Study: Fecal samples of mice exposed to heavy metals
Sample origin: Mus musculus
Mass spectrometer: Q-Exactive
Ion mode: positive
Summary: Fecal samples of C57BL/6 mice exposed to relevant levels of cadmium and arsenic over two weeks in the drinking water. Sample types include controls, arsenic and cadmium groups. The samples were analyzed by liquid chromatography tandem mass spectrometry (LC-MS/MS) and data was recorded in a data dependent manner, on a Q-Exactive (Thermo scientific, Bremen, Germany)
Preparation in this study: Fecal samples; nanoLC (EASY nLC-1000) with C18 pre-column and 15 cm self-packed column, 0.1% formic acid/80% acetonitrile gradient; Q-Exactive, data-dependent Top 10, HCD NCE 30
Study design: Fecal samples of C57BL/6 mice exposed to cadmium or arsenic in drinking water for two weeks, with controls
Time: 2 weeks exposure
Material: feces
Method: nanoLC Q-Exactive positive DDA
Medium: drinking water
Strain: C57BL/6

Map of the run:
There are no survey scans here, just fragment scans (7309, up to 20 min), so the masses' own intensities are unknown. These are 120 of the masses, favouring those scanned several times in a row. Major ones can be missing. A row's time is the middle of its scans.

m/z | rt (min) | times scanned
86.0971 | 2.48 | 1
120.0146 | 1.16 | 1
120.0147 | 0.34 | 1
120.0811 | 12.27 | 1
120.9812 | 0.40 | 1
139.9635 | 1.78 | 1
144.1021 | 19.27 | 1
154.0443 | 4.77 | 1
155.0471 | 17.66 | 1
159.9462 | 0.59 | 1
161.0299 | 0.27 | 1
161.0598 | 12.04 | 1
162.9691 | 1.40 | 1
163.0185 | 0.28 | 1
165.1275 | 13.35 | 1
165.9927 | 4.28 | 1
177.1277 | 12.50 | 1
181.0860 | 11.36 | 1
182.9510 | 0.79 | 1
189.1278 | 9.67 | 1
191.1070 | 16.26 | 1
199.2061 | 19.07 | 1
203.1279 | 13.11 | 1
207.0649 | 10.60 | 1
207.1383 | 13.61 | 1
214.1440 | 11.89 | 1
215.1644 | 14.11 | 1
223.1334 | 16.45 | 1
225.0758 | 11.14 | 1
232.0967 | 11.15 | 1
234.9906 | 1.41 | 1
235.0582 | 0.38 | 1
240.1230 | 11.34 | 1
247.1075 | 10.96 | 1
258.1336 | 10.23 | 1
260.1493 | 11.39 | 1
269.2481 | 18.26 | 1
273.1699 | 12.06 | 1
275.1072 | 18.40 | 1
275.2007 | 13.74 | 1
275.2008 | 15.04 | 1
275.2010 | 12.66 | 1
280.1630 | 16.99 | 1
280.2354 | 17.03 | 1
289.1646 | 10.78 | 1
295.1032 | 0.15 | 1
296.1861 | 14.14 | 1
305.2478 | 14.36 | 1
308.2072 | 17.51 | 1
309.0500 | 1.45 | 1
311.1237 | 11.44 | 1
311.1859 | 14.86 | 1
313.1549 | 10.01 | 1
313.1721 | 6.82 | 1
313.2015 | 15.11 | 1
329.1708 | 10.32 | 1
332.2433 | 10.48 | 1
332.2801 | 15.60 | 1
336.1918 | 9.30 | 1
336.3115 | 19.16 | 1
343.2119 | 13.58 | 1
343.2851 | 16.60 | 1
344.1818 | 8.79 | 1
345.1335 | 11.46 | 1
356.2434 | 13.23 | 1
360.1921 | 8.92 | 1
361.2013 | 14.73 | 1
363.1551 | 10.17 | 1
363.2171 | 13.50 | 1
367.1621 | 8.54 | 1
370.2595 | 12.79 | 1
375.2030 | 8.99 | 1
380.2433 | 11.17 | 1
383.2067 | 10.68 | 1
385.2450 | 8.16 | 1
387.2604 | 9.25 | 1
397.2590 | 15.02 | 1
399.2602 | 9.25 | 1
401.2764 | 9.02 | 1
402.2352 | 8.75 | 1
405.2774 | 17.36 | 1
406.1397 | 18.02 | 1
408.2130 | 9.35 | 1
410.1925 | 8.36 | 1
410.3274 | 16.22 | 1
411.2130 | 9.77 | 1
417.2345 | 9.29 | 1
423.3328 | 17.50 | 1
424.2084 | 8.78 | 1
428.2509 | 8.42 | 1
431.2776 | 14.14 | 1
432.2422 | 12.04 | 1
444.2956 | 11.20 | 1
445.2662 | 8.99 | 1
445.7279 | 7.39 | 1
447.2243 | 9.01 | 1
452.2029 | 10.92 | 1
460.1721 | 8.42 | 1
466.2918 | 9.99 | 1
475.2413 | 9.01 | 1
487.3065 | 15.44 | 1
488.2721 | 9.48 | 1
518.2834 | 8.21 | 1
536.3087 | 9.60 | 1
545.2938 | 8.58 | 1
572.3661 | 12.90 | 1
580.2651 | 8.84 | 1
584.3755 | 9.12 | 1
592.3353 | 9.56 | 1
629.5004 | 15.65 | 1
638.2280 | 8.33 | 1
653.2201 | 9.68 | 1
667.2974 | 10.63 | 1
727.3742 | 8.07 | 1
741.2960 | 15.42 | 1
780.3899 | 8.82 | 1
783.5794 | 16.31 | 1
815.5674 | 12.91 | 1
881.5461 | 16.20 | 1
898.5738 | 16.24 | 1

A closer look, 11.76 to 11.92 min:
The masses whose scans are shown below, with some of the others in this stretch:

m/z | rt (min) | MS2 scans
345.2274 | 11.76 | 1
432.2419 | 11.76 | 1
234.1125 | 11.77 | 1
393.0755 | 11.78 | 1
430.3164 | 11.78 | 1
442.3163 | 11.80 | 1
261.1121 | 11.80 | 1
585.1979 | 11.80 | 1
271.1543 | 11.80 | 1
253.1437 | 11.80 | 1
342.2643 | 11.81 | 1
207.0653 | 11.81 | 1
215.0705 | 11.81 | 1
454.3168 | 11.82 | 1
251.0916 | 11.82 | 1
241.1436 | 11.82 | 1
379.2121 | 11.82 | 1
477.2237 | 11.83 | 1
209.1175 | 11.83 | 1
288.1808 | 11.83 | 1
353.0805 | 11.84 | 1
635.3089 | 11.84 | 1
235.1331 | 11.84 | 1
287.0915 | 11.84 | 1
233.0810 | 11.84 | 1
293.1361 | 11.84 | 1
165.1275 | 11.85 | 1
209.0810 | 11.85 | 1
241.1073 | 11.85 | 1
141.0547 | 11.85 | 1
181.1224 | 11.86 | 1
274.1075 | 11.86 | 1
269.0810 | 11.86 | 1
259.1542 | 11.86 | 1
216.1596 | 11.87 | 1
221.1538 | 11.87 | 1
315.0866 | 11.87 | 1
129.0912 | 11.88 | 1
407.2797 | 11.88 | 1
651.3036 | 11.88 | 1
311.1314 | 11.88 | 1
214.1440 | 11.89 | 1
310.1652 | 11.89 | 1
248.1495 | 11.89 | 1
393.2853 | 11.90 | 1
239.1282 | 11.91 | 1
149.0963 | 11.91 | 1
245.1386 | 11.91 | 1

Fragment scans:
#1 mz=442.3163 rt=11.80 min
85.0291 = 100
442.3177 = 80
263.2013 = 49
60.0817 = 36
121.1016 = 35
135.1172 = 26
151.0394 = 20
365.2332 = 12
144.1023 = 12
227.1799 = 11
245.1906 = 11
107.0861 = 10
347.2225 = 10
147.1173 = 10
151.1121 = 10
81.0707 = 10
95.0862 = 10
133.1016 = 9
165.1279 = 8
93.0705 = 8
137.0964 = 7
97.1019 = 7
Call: [M+H]+ of CAR 17:2;O2, C24H43NO6 (rule-based lipid annotation).
Peak assignments: 442.3177 C24H44NO6+ precursor | 365.2332 C21H33O5+ | 347.2225 C21H31O4+ | 263.2013 C17H27O2+ | 227.1799 C17H23+ | 165.1279 C11H17O+ | 151.1121 C10H15O+ | 151.0394 C8H7O3+ | 147.1173 C11H15+ | 144.1023 C7H14NO2+ | 137.0964 C9H13O+ | 135.1172 C10H15+ | 133.1016 C10H13+ | 121.1016 C9H13+ | 107.0861 C8H11+ | 97.1019 C7H13+ | 95.0862 C7H11+ | 93.0705 C7H9+ | 85.0291 C4H5O2+ | 81.0707 C6H9+ | 60.0817 C3H10N+

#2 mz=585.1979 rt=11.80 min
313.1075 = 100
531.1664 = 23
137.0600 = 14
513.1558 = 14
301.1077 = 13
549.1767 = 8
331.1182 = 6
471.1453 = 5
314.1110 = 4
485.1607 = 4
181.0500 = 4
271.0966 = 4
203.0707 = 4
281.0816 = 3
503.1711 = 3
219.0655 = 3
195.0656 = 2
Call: Ion formula probably C30H33O12+. (p = 0.70).
Peak assignments: 549.1767 C30H29O10+ loss of 2 H2O | 531.1664 C30H27O9+ loss of 3 H2O | 513.1558 C30H25O8+ | 485.1607 C29H25O7+ | 471.1453 C28H23O7+ | 331.1182 C18H19O6+ | 313.1075 C18H17O5+ | 301.1077 C17H17O5+ | 137.0600 C8H9O2+

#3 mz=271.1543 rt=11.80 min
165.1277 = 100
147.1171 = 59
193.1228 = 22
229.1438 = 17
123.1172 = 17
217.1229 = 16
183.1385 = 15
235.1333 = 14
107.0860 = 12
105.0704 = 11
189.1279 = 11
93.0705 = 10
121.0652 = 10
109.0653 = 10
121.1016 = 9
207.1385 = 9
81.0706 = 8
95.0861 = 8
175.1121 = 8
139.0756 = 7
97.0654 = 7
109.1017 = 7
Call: Ion C14H23O5+, likely [M+H]+ of C14H22O5; structure open. (p = 0.91).
Peak assignments: 235.1333 C14H19O3+ loss of 2 H2O | 229.1438 C12H21O4+ loss of C2H2O | 217.1229 C14H17O2+ loss of 3 H2O | 207.1385 C13H19O2+ loss of CH2O2 + H2O | 193.1228 C12H17O2+ loss of C2H6O3 | 189.1279 C13H17O+ | 183.1385 C11H19O2+ loss of C3H4O3 | 175.1121 C12H15O+ | 165.1277 C11H17O+ | 147.1171 C11H15+ | 139.0756 C8H11O2+ | 123.1172 C9H15+ | 121.1016 C9H13+ | 121.0652 C8H9O+ | 109.1017 C8H13+ | 109.0653 C7H9O+ | 107.0860 C8H11+ | 105.0704 C8H9+ | 97.0654 C6H9O+ | 95.0861 C7H11+ | 93.0705 C7H9+ | 81.0706 C6H9+

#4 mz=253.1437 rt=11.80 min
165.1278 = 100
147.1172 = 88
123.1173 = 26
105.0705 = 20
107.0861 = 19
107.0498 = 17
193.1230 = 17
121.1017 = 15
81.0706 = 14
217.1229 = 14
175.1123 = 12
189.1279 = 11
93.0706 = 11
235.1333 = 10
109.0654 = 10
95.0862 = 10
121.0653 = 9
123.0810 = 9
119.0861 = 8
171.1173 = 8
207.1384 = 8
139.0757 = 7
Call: The ion is C14H21O4+. (p = 0.99).
Peak assignments: 235.1333 C14H19O3+ loss of H2O | 217.1229 C14H17O2+ loss of 2 H2O | 207.1384 C13H19O2+ loss of CH2O2 | 193.1230 C12H17O2+ loss of C2H4O2 | 189.1279 C13H17O+ loss of CH2O2 + H2O | 175.1123 C12H15O+ loss of C2H6O3 | 171.1173 C13H15+ | 165.1278 C11H17O+ loss of C3H4O3 | 147.1172 C11H15+ | 139.0757 C8H11O2+ | 123.1173 C9H15+ | 123.0810 C8H11O+ | 121.1017 C9H13+ | 121.0653 C8H9O+ | 119.0861 C9H11+ | 109.0654 C7H9O+ | 107.0861 C8H11+ | 107.0498 C7H7O+ | 105.0705 C8H9+ | 95.0862 C7H11+ | 93.0706 C7H9+ | 81.0706 C6H9+

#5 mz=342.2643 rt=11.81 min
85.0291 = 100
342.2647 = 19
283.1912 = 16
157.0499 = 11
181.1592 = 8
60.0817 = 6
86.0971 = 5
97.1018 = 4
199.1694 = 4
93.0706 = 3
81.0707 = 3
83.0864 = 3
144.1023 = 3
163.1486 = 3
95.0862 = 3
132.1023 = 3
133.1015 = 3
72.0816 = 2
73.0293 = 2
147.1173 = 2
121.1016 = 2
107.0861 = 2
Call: [M+H]+ of CAR 12:1, C19H35NO4 (rule-based lipid annotation).
Peak assignments: 342.2647 C19H36NO4+ precursor | 283.1912 C16H27O4+ loss of C3H9N | 181.1592 C12H21O+ | 157.0499 C7H9O4+ | 86.0971 C5H12N+ | 85.0291 C4H5O2+ | 60.0817 C3H10N+

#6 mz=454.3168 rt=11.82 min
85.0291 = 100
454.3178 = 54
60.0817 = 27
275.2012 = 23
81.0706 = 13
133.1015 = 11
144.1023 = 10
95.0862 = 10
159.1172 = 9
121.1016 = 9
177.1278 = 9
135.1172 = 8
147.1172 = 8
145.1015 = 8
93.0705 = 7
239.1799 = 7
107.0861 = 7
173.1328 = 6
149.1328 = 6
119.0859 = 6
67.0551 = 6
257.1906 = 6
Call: Fragments are those of a acylcarnitine. Mass fits CAR 18:3;O2, C25H43NO6, as [M+H]+.
Peak assignments: 454.3178 C25H44NO6+ precursor | 275.2012 C18H27O2+ | 239.1799 C18H23+ | 177.1278 C12H17O+ | 173.1328 C13H17+ | 159.1172 C12H15+ | 149.1328 C11H17+ | 147.1172 C11H15+ | 145.1015 C11H13+ | 144.1023 C7H14NO2+ | 135.1172 C10H15+ | 133.1015 C10H13+ | 121.1016 C9H13+ | 119.0859 C9H11+ | 107.0861 C8H11+ | 95.0862 C7H11+ | 93.0705 C7H9+ | 85.0291 C4H5O2+ | 81.0706 C6H9+ | 67.0551 C5H7+ | 60.0817 C3H10N+

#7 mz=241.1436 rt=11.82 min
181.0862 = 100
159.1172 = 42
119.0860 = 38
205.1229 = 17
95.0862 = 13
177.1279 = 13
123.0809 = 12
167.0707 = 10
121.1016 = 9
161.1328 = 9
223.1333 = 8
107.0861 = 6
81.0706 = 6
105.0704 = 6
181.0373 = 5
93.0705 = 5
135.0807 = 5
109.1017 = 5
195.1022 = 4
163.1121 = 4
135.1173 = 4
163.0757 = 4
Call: Ion C13H21O4+, likely [M+H]+ of C13H20O4; structure open. (p = 0.86).
Peak assignments: 223.1333 C13H19O3+ loss of H2O | 205.1229 C13H17O2+ loss of 2 H2O | 195.1022 C11H15O3+ loss of C2H6O | 181.0862 C10H13O3+ loss of C3H8O | 177.1279 C12H17O+ loss of CH2O2 + H2O | 167.0707 C9H11O3+ loss of C4H10O | 163.1121 C11H15O+ loss of C2H6O3 | 161.1328 C12H17+ loss of CH4O4 | 159.1172 C12H15+ | 135.1173 C10H15+ | 135.0807 C9H11O+ | 123.0809 C8H11O+ | 121.1016 C9H13+ | 119.0860 C9H11+ | 109.1017 C8H13+ | 107.0861 C8H11+ | 105.0704 C8H9+ | 95.0862 C7H11+ | 93.0705 C7H9+ | 81.0706 C6H9+

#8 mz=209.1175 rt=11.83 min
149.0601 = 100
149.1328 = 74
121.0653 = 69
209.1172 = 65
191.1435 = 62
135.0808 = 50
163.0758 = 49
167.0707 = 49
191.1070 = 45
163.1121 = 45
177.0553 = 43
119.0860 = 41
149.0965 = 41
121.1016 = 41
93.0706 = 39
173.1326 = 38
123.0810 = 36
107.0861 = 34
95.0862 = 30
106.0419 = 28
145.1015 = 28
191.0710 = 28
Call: The ion is C12H17O3+. (p = 0.99).
Peak assignments: 209.1172 C12H17O3+ precursor | 191.1070 C12H15O2+ loss of H2O | 167.0707 C9H11O3+ loss of C3H6 | 163.1121 C11H15O+ loss of CH2O2 | 163.0758 C10H11O2+ loss of C2H6O | 149.0965 C10H13O+ loss of C2H4O2 | 149.0601 C9H9O2+ loss of C3H8O | 145.1015 C11H13+ loss of CH2O2 + H2O | 135.0808 C9H11O+ loss of C3H6O2 | 123.0810 C8H11O+ loss of C4H6O2 | 121.1016 C9H13+ loss of C3H4O3 | 121.0653 C8H9O+ loss of C4H8O2 | 119.0860 C9H11+ loss of C3H6O3 | 107.0861 C8H11+ | 106.0419 C7H6O+• | 95.0862 C7H11+ | 93.0706 C7H9+

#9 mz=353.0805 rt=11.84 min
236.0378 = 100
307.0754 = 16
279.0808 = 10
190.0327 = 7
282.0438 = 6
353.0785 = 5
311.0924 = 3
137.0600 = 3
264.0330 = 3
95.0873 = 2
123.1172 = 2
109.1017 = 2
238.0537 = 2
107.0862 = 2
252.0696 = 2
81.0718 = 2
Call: Ion C15H17N2O6S+, likely [M+H]+ of C15H16N2O6S; structure open. (p = 0.81).
Peak assignments: 353.0785 C15H17N2O6S+ precursor | 307.0754 C14H15N2O4S+ loss of CH2O2 | 282.0438 C12H12NO5S+ loss of C3H5NO | 279.0808 C13H15N2O3S+ loss of C2H2O3 | 236.0378 C11H10NO3S+ | 190.0327 C10H8NOS+

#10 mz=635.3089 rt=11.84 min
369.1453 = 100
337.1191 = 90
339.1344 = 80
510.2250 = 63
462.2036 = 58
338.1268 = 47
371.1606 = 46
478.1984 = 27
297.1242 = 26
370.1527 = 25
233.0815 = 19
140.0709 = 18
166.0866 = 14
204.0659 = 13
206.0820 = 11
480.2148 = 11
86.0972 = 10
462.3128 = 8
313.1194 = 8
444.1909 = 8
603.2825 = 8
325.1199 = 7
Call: Ion C34H43N4O8+, likely [M+H]+ of C34H42N4O8; structure open. (p = 0.93). Likely class: Tetrapyrroles and derivatives.
Candidates for C34H42N4O8 [M+H]+, with the chance of each: CCC1=C(C)C(Cc2[nH]c(C3c4[nH]c(CC5NC(=O)C(C)=C5CCO)c(C)c4C(=O)C3C(=O)OC)c(CCC(=O)O)c2C)NC1=O (in silico), p=0.21 | something else, p=0.79
Peak assignments: 603.2825 C33H39N4O7+ loss of CH4O | 510.2250 C27H32N3O7+ | 480.2148 C26H30N3O6+ | 478.1984 C26H28N3O6+ | 462.3128 C29H40N3O2+ | 462.2036 C26H28N3O5+ | 371.1606 C20H23N2O5+ | 370.1527 C17H24NO8+ | 369.1453 C20H21N2O5+ | 339.1344 C19H19N2O4+ | 338.1268 C19H18N2O4+• | 337.1191 C19H17N2O4+ | 325.1199 C18H17N2O4+ | 313.1194 C17H17N2O4+ | 297.1242 C17H17N2O3+ | 233.0815 C13H13O4+ | 206.0820 C11H12NO3+ | 204.0659 C11H10NO3+ | 166.0866 C9H12NO2+ | 140.0709 C7H10NO2+ | 86.0972 C5H12N+

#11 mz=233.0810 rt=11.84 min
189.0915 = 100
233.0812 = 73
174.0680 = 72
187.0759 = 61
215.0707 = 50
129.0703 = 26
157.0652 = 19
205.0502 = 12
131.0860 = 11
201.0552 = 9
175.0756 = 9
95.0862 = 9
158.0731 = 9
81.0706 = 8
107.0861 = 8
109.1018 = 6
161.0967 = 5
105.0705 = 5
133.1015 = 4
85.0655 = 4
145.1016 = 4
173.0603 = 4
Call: The ion is C13H13O4+. (p = 1.00).
Peak assignments: 233.0812 C13H13O4+ precursor | 215.0707 C13H11O3+ loss of H2O | 205.0502 C11H9O4+ loss of C2H4 | 201.0552 C12H9O3+ loss of CH4O | 189.0915 C12H13O2+ loss of CO2 | 187.0759 C12H11O2+ loss of CH2O2 | 175.0756 C11H11O2+ loss of C2H2O2 | 174.0680 C11H10O2+• | 173.0603 C11H9O2+ loss of C2H4O2 | 161.0967 C11H13O+ loss of C2O3 | 157.0652 C11H9O+ loss of C2H4O3 | 145.1016 C11H13+ loss of C2O4 | 133.1015 C10H13+ loss of C3O4 | 131.0860 C10H11+ | 129.0703 C10H9+ | 105.0705 C8H9+ | 85.0655 C5H9O+ | 81.0706 C6H9+

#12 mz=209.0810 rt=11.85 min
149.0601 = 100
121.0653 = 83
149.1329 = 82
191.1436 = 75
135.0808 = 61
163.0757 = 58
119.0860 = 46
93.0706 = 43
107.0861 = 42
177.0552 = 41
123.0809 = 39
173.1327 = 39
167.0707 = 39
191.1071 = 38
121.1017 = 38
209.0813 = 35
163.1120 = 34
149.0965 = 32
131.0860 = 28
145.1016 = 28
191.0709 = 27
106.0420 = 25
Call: The ion is C11H13O4+. (p = 1.00).
Peak assignments: 209.0813 C11H13O4+ precursor | 191.0709 C11H11O3+ loss of H2O | 177.0552 C10H9O3+ loss of CH4O | 167.0707 C9H11O3+ loss of C2H2O | 163.0757 C10H11O2+ loss of CH2O2 | 149.0601 C9H9O2+ loss of C2H4O2 | 135.0808 C9H11O+ loss of C2H2O3 | 131.0860 C10H11+ loss of CH2O4 | 123.0809 C8H11O+ loss of C3H2O3 | 121.1017 C9H13+ loss of C2O4 | 121.0653 C8H9O+ loss of C3H4O3 | 119.0860 C9H11+ loss of C2H2O4 | 107.0861 C8H11+ | 106.0420 C7H6O+• | 93.0706 C7H9+

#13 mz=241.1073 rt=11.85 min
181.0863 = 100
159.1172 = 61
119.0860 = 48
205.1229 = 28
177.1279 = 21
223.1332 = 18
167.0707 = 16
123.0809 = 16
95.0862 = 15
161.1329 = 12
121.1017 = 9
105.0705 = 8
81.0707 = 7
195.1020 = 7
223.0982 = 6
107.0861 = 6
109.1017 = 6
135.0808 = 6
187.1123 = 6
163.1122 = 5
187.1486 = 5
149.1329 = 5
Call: The ion is C12H17O5+. A better scan would help confirm this. (p = 0.96).
Peak assignments: 223.0982 C12H15O4+ loss of H2O | 195.1020 C11H15O3+ loss of CH2O2 | 181.0863 C10H13O3+ loss of C2H4O2 | 167.0707 C9H11O3+ loss of C3H6O2 | 163.1122 C11H15O+ loss of CH2O4 | 135.0808 C9H11O+ | 123.0809 C8H11O+ | 121.1017 C9H13+ | 119.0860 C9H11+ | 109.1017 C8H13+ | 107.0861 C8H11+ | 105.0705 C8H9+ | 95.0862 C7H11+ | 81.0707 C6H9+

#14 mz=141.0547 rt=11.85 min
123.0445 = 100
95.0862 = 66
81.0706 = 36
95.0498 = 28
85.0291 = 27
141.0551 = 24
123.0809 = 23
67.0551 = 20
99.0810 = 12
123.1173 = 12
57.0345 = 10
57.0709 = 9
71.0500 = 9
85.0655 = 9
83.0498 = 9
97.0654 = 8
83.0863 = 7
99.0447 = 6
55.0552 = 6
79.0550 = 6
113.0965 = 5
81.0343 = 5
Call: The ion is C7H9O3+. (p = 1.00).
Peak assignments: 141.0551 C7H9O3+ precursor | 123.0445 C7H7O2+ loss of H2O | 99.0447 C5H7O2+ loss of C2H2O | 97.0654 C6H9O+ loss of CO2 | 95.0498 C6H7O+ loss of CH2O2 | 85.0655 C5H9O+ loss of C2O2 | 85.0291 C4H5O2+ loss of C3H4O | 83.0498 C5H7O+ loss of C2H2O2 | 81.0343 C5H5O+ loss of C2H4O2 | 79.0550 C6H7+ loss of CH2O3 | 71.0500 C4H7O+ loss of C3H2O2 | 67.0551 C5H7+ loss of C2H2O3 | 57.0709 C4H9+ loss of C3O3 | 57.0345 C3H5O+ loss of C4H4O2 | 55.0552 C4H7+ loss of C3H2O3

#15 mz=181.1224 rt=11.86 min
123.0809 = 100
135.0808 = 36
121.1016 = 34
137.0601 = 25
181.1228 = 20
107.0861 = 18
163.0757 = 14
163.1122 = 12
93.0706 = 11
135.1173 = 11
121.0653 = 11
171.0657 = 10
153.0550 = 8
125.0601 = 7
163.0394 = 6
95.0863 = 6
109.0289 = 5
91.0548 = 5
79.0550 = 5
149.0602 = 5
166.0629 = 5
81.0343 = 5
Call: The ion is C11H17O2+. (p = 1.00).
Peak assignments: 181.1228 C11H17O2+ precursor | 163.1122 C11H15O+ loss of H2O | 137.0601 C8H9O2+ loss of C3H8 | 135.1173 C10H15+ loss of CH2O2 | 135.0808 C9H11O+ loss of C2H6O | 125.0601 C7H9O2+ loss of C4H8 | 123.0809 C8H11O+ loss of C3H6O | 121.1016 C9H13+ loss of C2H4O2 | 121.0653 C8H9O+ loss of C3H8O | 109.0289 C6H5O2+ loss of C5H12 | 107.0861 C8H11+ loss of C3H6O2 | 95.0863 C7H11+ loss of C4H6O2 | 93.0706 C7H9+ loss of C4H8O2 | 91.0548 C7H7+ loss of C4H10O2 | 81.0343 C5H5O+ | 79.0550 C6H7+

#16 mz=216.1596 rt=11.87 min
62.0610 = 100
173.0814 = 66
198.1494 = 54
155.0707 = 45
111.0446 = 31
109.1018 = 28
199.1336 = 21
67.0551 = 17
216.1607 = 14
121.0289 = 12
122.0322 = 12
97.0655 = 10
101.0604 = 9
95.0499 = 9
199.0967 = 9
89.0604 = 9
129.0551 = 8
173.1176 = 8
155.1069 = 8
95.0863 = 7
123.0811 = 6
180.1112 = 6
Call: The ion is C11H22NO3+. (p = 0.97).
Peak assignments: 216.1607 C11H22NO3+ precursor | 199.1336 C11H19O3+ loss of NH3 | 198.1494 C11H20NO2+ loss of H2O | 173.1176 C9H17O3+ loss of C2H5N | 155.1069 C9H15O2+ loss of C2H7NO | 129.0551 C6H9O3+ loss of C5H13N | 123.0811 C8H11O+ | 111.0446 C6H7O2+ | 109.1018 C8H13+ | 101.0604 C5H9O2+ | 97.0655 C6H9O+ | 95.0863 C7H11+ | 95.0499 C6H7O+ | 67.0551 C5H7+ | 62.0610 C2H8NO+

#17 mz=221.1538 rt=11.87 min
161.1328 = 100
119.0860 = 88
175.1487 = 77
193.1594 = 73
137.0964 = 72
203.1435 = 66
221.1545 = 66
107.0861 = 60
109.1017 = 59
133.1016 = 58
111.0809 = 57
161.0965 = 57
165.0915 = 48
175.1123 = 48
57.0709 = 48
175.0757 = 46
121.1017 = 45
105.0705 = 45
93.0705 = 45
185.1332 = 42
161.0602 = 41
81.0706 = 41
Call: The ion is C14H21O2+. (p = 1.00).
Peak assignments: 221.1545 C14H21O2+ precursor | 203.1435 C14H19O+ loss of H2O | 193.1594 C13H21O+ loss of CO | 185.1332 C14H17+ loss of 2 H2O | 175.1487 C13H19+ loss of CH2O2 | 175.1123 C12H15O+ loss of C2H6O | 165.0915 C10H13O2+ loss of C4H8 | 161.1328 C12H17+ loss of C2H4O2 | 161.0965 C11H13O+ loss of C3H8O | 137.0964 C9H13O+ loss of C5H8O | 133.1016 C10H13+ loss of C4H8O2 | 121.1017 C9H13+ | 119.0860 C9H11+ | 111.0809 C7H11O+ | 109.1017 C8H13+ | 107.0861 C8H11+ | 105.0705 C8H9+ | 93.0705 C7H9+ | 81.0706 C6H9+ | 57.0709 C4H9+

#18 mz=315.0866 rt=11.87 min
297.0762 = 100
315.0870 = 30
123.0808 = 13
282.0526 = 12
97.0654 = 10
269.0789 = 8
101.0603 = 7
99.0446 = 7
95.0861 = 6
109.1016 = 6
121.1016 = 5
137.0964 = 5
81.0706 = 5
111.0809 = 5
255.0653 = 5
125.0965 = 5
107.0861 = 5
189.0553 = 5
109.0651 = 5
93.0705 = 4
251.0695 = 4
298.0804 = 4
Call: Ion C17H15O6+, likely [M+H]+ of C17H14O6; structure open. (p = 0.85).
Peak assignments: 315.0870 C17H15O6+ precursor | 297.0762 C17H13O5+ loss of H2O | 282.0526 C16H10O5+• | 255.0653 C15H11O4+ loss of C2H4O2 | 189.0553 C11H9O3+ | 109.0651 C7H9O+ | 101.0603 C5H9O2+ | 99.0446 C5H7O2+ | 97.0654 C6H9O+ | 93.0705 C7H9+ | 81.0706 C6H9+

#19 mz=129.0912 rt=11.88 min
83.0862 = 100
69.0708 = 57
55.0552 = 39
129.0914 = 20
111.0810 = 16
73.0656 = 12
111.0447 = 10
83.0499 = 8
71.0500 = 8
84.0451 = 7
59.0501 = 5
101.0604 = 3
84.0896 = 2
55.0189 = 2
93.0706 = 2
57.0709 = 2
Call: Ion C7H13O2+, likely [M+H]+ of C7H12O2; structure open. (p = 0.90).
Peak assignments: 129.0914 C7H13O2+ precursor | 111.0810 C7H11O+ loss of H2O | 83.0862 C6H11+ loss of CH2O2 | 83.0499 C5H7O+ loss of C2H6O | 73.0656 C4H9O+ loss of C3H4O | 71.0500 C4H7O+ loss of C3H6O | 69.0708 C5H9+ loss of C2H4O2 | 59.0501 C3H7O+ loss of C4H6O | 55.0552 C4H7+ loss of C3H6O2

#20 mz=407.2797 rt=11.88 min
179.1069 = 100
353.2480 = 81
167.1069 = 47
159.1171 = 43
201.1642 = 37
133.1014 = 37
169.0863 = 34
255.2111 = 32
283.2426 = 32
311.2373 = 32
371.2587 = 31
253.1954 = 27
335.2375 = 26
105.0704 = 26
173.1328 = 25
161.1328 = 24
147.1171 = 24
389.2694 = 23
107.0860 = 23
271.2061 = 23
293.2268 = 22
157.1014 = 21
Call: Ion C24H39O5+, likely [M+H]+ of C24H38O5; structure open. (p = 0.98). Likely class: Steroids and steroid derivatives.
Peak assignments: 389.2694 C24H37O4+ loss of H2O | 371.2587 C24H35O3+ loss of 2 H2O | 353.2480 C24H33O2+ loss of 3 H2O | 335.2375 C24H31O+ | 311.2373 C22H31O+ | 293.2268 C22H29+ | 283.2426 C21H31+ | 271.2061 C19H27O+ | 255.2111 C19H27+ | 201.1642 C15H21+ | 179.1069 C11H15O2+ | 173.1328 C13H17+ | 169.0863 C9H13O3+ | 167.1069 C10H15O2+ | 161.1328 C12H17+ | 159.1171 C12H15+ | 157.1014 C12H13+ | 147.1171 C11H15+ | 133.1014 C10H13+ | 107.0860 C8H11+ | 105.0704 C8H9+

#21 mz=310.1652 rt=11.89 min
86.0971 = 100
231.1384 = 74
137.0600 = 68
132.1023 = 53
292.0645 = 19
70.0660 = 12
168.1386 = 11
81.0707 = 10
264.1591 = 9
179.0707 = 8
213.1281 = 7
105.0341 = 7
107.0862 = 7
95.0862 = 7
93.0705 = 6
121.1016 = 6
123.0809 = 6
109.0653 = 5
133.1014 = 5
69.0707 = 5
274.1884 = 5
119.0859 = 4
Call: The ion is C16H24NO5+. (p = 1.00). Likely class: Carboxylic acids and derivatives.
Peak assignments: 231.1384 C15H19O2+ loss of CH5NO3 | 213.1281 C15H17O+ | 179.0707 C10H11O3+ | 168.1386 C10H18NO+ | 137.0600 C8H9O2+ | 133.1014 C10H13+ | 132.1023 C6H14NO2+ | 123.0809 C8H11O+ | 121.1016 C9H13+ | 119.0859 C9H11+ | 109.0653 C7H9O+ | 107.0862 C8H11+ | 105.0341 C7H5O+ | 95.0862 C7H11+ | 93.0705 C7H9+ | 86.0971 C5H12N+ | 81.0707 C6H9+ | 70.0660 C4H8N+ | 69.0707 C5H9+

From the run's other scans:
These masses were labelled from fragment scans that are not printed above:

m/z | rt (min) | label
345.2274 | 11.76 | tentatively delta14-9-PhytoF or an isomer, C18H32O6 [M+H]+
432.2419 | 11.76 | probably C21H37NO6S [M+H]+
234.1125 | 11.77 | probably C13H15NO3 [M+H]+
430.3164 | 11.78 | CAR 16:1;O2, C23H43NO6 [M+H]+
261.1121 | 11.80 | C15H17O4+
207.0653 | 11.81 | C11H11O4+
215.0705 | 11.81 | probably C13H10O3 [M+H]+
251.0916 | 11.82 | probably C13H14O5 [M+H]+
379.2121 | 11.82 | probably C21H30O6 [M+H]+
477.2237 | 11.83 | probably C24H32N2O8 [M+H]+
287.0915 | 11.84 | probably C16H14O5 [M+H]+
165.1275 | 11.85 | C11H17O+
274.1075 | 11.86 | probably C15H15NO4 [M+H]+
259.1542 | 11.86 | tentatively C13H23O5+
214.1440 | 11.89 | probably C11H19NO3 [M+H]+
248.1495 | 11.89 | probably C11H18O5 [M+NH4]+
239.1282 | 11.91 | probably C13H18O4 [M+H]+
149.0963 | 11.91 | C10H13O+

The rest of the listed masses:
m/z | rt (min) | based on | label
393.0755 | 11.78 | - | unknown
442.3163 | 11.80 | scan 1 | CAR 17:2;O2, C24H43NO6 [M+H]+
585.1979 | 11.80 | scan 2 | tentatively C30H33O12+
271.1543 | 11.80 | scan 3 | probably C14H22O5 [M+H]+
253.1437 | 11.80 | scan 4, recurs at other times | C14H21O4+ (perhaps background, or a peak's tail)
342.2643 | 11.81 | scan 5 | CAR 12:1, C19H35NO4 [M+H]+
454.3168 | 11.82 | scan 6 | CAR 18:3;O2, C25H43NO6 [M+H]+
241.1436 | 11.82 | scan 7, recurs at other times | probably C13H20O4 [M+H]+ (perhaps background, or a peak's tail)
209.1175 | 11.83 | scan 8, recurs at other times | C12H17O3+ (perhaps background, or a peak's tail)
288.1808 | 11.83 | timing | probably [M+NH4]+ of the molecule that gives 271.1543 (C14H22O5)
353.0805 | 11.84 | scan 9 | probably C15H16N2O6S [M+H]+
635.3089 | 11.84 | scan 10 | probably C34H42N4O8 [M+H]+
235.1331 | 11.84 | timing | probably [M+H-2H2O]+ of the molecule that gives 271.1543 (C14H22O5)
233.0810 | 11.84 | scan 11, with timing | probably [M+H-H2O]+ of the molecule that gives 251.0916 (C13H14O5)
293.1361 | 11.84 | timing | probably [M+Na]+ of the molecule that gives 271.1543 (C14H22O5)
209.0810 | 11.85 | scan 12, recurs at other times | C11H13O4+ (perhaps background, or a peak's tail)
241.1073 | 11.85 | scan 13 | probably C12H17O5+
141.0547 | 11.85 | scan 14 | C7H9O3+
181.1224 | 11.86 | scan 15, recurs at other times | C11H17O2+ (perhaps background, or a peak's tail)
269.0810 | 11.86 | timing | probably [M+H-H2O]+ of the molecule that gives 287.0915 (C16H14O5)
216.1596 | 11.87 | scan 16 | C11H22NO3+
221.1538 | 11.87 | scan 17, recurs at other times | C14H21O2+ (perhaps background, or a peak's tail)
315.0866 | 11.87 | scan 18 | probably C17H14O6 [M+H]+
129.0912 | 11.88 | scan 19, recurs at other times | probably C7H12O2 [M+H]+ (perhaps background, or a peak's tail)
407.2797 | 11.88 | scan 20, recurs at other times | probably C24H38O5 [M+H]+ (perhaps background, or a peak's tail)
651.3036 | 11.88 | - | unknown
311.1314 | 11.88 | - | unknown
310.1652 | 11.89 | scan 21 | C16H24NO5+
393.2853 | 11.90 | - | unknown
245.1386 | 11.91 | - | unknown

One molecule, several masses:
- At 11.80 min, 4 masses probably come from one molecule, C14H22O5: 271.1543 [M+H]+, 293.1361 [M+Na]+, 288.1808 [M+NH4]+ and 235.1331 [M+H-2H2O]+.
- At 11.82 min, 2 masses probably come from one molecule, C13H14O5: 251.0916 [M+H]+ and 233.0810 [M+H-H2O]+.
- At 11.84 min, 2 masses probably come from one molecule, C16H14O5: 287.0915 [M+H]+ and 269.0810 [M+H-H2O]+.